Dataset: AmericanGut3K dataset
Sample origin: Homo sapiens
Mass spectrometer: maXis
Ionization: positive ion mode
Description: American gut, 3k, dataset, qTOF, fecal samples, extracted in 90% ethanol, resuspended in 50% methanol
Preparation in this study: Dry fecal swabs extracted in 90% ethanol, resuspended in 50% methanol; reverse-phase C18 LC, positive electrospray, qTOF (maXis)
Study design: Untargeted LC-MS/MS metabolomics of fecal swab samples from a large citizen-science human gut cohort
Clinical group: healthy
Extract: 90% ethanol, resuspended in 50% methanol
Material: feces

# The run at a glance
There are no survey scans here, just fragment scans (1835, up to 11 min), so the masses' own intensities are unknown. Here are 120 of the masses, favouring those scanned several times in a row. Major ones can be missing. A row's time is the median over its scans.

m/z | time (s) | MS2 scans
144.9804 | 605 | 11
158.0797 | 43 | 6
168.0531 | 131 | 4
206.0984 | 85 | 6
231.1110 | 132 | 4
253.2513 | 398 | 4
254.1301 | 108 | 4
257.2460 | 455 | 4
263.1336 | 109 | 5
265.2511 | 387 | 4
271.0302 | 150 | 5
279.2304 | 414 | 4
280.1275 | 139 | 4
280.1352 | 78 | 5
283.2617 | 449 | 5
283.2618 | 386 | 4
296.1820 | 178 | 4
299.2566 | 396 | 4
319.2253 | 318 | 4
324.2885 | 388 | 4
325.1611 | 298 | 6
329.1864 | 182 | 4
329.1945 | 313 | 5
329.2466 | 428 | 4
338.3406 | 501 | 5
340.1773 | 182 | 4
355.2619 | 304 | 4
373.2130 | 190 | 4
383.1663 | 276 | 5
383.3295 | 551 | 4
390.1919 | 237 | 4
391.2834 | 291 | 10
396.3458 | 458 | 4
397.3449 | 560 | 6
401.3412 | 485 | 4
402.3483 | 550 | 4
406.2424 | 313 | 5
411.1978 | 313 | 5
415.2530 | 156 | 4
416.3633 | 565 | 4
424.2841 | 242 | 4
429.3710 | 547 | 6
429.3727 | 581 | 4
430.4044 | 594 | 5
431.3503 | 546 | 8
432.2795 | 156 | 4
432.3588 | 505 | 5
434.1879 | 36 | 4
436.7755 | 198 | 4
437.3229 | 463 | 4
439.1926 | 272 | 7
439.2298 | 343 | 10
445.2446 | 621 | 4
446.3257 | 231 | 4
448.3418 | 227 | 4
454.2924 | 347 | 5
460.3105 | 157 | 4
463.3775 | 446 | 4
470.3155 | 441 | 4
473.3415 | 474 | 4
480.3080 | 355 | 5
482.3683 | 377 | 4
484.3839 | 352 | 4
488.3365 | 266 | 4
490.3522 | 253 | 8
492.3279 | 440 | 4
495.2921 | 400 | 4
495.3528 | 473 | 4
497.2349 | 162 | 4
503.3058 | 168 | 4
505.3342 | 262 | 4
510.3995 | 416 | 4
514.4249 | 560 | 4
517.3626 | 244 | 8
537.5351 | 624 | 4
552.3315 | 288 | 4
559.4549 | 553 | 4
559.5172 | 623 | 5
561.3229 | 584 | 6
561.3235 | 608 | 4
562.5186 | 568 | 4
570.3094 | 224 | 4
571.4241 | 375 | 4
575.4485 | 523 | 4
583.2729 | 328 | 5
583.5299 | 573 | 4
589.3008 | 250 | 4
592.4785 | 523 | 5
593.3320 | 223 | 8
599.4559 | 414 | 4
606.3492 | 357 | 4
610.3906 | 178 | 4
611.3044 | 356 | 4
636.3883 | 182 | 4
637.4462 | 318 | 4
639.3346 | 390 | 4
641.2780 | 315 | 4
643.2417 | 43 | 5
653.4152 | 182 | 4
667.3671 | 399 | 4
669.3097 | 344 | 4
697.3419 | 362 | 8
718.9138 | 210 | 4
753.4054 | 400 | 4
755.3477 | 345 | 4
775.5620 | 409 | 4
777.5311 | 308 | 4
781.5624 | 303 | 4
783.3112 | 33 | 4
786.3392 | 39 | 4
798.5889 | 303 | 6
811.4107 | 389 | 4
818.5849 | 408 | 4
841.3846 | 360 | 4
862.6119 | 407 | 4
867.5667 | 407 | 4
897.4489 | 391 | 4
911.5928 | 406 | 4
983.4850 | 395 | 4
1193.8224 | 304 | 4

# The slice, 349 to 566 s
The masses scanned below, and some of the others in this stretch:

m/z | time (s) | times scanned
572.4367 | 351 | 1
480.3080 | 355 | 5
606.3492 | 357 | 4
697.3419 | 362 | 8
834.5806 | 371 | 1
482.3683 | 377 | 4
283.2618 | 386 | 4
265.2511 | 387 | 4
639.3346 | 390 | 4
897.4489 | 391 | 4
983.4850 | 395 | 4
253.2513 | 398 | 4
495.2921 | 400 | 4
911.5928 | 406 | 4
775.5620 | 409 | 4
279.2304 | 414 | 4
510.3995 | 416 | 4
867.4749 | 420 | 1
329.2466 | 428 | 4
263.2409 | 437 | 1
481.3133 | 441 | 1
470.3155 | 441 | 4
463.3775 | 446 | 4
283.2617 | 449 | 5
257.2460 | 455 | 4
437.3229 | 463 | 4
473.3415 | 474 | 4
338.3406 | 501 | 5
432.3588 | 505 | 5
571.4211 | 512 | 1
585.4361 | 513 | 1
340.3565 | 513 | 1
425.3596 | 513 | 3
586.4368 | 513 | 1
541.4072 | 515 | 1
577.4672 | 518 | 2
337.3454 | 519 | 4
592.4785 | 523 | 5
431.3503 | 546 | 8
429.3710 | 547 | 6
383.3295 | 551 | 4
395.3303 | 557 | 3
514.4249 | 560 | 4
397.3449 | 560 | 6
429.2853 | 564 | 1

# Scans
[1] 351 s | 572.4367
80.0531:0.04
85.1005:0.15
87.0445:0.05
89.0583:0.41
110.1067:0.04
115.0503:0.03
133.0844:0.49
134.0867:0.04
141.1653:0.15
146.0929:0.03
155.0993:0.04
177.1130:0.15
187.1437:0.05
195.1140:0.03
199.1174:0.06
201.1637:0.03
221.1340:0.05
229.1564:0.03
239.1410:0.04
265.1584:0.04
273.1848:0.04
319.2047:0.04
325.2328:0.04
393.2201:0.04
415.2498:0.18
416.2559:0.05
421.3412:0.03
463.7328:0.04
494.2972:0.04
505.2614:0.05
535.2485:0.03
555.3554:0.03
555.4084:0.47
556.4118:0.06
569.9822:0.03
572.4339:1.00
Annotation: Ion formula C28H62NO10+; adduct and structure open.
Annotated peaks: 85.1005: C6H13+ | 89.0583: C4H9O2+ | 133.0844: C6H13O3+ | 177.1130: C11H15NO+• | 195.1140: C15H15+ | 229.1564: C16H21O+ | 239.1410: C17H19O+ | 415.2498: C18H39O10+ | 555.4084: C28H59O10+ loss of NH3 | 572.4339: C28H62NO10+ precursor

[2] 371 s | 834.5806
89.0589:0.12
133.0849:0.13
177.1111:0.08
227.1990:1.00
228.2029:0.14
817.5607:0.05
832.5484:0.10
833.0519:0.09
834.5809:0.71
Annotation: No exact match. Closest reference: *OCC(COP(=O)(O)OCC(CO)O*)O* with * = 3 chains, 42:2 in total ([M+NH4]+ 890.6481), shifted by -56.0626 (-C4H8). 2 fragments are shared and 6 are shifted. That gives C44H81O11P ([M+NH4]+). Treat the relationship as a lead only.
Annotated peaks: 227.1990: C14H27O2+ | 834.5809: C44H85NO11P+ precursor

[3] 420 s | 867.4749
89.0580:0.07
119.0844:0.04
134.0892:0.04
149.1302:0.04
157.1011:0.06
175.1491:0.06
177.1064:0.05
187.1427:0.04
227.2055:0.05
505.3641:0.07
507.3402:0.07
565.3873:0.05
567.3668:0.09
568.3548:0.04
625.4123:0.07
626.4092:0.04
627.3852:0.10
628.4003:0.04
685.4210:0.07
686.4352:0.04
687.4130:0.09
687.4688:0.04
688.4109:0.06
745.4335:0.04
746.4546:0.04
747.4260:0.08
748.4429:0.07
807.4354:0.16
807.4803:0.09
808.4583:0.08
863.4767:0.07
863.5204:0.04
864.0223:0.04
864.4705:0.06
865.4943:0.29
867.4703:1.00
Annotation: Losses from the precursor: C6H12O6 to 687.4130. Low-mass fragments fit 119.0844 C9H11+, 89.0580 C4H9O2+. Possible markers: 89.0580 (polyethylene glycol unit).

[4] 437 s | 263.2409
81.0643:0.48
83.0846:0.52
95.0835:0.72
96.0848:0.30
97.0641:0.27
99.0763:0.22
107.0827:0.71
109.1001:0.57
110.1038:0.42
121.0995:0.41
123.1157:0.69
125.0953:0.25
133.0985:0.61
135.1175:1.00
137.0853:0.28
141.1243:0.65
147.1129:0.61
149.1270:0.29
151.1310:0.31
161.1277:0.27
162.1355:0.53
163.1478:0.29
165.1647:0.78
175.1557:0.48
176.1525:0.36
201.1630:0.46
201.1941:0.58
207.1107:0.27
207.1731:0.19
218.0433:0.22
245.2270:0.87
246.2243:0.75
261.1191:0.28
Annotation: Not annotated.

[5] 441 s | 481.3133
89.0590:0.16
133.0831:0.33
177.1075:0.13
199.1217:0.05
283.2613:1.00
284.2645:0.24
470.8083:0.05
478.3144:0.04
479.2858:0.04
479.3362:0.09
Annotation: Tentative composition C25H46NaO7+. The call may need more than this one scan.
Annotated peaks: 283.2613: C18H35O2+

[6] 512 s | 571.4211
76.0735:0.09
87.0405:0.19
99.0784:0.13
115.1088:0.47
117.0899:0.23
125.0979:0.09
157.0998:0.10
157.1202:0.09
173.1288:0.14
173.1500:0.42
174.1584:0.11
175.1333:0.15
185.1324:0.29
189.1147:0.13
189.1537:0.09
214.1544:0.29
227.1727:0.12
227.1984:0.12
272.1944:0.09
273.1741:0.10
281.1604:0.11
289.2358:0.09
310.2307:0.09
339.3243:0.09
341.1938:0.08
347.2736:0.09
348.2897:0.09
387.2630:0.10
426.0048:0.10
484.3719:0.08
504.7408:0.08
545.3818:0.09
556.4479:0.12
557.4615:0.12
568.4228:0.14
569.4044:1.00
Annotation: Low-mass fragments fit 174.1584 C8H20N3O+, 157.0998 C12H13+.

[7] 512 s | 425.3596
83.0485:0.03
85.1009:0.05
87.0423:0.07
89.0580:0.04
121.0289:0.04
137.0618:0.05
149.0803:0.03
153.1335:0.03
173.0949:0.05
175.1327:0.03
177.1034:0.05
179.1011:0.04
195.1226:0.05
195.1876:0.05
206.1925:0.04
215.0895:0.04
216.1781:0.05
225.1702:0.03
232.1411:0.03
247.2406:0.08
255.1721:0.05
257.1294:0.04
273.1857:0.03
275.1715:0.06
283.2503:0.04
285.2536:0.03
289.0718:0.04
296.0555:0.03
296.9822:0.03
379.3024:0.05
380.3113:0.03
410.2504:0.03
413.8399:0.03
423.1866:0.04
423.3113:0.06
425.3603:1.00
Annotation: Tentative composition C26H49O4+.

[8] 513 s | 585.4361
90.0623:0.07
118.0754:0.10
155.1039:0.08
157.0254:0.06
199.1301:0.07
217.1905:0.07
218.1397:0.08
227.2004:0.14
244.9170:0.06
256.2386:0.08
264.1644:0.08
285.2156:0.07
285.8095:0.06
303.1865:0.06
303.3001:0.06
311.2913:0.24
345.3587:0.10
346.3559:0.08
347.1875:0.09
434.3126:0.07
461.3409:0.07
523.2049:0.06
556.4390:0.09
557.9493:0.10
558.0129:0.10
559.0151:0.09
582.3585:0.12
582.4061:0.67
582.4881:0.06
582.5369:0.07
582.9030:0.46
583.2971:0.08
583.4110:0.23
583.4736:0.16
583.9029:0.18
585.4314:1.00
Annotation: Tentative composition C33H61O8+. A better scan would help confirm this. Much of the strong signal is not assigned to this ion.

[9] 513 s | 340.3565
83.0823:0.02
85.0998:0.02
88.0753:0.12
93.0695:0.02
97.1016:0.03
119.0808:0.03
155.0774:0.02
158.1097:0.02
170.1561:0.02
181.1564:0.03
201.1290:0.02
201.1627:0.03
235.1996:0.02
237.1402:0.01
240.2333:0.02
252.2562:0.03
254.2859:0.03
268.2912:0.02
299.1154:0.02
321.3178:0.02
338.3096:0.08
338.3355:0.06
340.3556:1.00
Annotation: Tentative composition C22H46NO+.

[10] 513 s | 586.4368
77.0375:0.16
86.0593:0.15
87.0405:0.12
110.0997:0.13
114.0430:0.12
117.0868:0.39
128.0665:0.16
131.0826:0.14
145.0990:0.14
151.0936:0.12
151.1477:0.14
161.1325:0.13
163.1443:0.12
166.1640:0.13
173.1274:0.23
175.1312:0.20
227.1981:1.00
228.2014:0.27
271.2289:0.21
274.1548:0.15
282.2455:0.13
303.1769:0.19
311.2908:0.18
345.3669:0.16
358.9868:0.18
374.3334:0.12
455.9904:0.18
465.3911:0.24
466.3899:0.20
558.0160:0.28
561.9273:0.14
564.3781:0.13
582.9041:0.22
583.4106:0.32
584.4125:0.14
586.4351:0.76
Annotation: Tentative composition C33H61O8+. What was isolated is the M+1 isotope of that ion.

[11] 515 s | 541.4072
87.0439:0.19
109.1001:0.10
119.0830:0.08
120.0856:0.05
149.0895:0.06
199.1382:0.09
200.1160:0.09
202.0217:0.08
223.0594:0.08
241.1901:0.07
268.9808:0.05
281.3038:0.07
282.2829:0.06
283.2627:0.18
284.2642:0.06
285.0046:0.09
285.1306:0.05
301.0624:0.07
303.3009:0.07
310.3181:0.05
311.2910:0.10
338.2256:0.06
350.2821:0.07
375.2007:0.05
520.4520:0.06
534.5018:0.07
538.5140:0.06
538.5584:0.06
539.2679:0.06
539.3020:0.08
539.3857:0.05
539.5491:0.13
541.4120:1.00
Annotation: Low-mass fragments fit 149.0895 C5H13N2O3+, 109.1001 C8H13+, 87.0439 C4H7O2+.

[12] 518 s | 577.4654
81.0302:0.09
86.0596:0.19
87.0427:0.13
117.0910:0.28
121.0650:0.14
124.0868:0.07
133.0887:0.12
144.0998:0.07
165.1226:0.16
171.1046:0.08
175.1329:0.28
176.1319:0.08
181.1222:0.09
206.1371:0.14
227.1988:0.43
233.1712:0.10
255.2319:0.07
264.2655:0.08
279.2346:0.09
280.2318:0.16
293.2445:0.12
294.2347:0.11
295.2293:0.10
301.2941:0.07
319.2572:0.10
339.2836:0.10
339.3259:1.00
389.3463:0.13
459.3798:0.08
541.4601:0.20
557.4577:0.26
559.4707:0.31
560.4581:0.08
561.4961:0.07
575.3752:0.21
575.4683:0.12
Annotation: Tentative composition C32H65O8+. A better scan would help confirm this.

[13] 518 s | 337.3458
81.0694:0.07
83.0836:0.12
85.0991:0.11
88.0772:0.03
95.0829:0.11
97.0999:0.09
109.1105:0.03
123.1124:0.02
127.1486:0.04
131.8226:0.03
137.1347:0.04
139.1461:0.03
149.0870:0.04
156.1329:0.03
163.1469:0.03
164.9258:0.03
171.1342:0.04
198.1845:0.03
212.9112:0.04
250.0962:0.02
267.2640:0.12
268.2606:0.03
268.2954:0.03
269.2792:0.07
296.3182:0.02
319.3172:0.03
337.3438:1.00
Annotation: Tentative composition C23H45O+.

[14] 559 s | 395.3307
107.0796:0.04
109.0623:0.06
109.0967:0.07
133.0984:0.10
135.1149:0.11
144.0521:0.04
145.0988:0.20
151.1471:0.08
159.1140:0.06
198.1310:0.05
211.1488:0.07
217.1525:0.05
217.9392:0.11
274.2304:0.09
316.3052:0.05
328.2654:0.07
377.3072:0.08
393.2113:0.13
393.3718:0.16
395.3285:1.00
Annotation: Tentative composition C28H43O+.

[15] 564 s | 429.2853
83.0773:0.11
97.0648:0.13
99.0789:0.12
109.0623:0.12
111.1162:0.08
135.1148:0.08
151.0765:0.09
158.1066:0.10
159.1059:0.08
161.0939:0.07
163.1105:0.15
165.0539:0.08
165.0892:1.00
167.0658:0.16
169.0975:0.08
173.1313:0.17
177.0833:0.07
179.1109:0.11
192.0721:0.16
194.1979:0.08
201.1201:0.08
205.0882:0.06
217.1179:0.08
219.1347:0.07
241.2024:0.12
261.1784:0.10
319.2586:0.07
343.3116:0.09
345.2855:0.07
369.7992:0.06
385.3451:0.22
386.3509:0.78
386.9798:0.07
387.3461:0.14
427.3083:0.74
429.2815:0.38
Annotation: Low-mass fragments fit 173.1313 C13H17+, 111.1162 C8H15+, 97.0648 C6H9O+.

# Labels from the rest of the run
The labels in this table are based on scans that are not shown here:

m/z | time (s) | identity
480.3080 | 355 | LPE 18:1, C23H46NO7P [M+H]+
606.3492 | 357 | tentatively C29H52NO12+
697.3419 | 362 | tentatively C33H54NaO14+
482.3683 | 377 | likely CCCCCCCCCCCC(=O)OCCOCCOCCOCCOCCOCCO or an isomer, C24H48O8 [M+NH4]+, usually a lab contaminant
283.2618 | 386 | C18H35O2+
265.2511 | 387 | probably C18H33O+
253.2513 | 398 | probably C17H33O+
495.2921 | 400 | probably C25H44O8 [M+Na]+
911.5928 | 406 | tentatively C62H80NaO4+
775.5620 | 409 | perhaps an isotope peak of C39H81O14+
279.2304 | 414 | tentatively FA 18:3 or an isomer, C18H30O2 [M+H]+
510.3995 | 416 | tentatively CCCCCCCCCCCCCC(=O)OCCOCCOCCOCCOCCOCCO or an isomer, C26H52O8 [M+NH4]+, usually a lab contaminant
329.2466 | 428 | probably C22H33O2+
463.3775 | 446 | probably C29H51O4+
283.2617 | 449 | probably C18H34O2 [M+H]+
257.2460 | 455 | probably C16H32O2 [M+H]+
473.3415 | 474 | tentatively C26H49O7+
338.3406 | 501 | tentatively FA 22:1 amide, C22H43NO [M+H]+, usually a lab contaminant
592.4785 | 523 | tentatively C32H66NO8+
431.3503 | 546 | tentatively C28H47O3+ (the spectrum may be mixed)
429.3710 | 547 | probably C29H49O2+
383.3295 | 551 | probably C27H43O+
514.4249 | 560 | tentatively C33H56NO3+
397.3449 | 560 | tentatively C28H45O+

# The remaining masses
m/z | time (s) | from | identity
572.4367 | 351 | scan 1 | C28H62NO10+
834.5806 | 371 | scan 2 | probably C44H81O11P [M+NH4]+
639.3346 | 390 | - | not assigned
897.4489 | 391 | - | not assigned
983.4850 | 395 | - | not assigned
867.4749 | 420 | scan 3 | not assigned
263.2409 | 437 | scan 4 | not assigned
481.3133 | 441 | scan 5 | tentatively C25H46NaO7+
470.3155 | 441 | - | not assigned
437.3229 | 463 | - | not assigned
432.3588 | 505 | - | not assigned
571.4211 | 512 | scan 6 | not assigned
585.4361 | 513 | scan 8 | tentatively C33H61O8+ (the spectrum may be mixed)
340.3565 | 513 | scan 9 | tentatively C22H46NO+
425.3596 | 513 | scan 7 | tentatively C26H49O4+
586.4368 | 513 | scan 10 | perhaps an isotope peak of C33H61O8+
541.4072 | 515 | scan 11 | not assigned
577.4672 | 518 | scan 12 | tentatively C32H65O8+
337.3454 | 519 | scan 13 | tentatively C23H45O+
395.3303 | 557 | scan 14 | tentatively C28H43O+
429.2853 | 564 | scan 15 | not assigned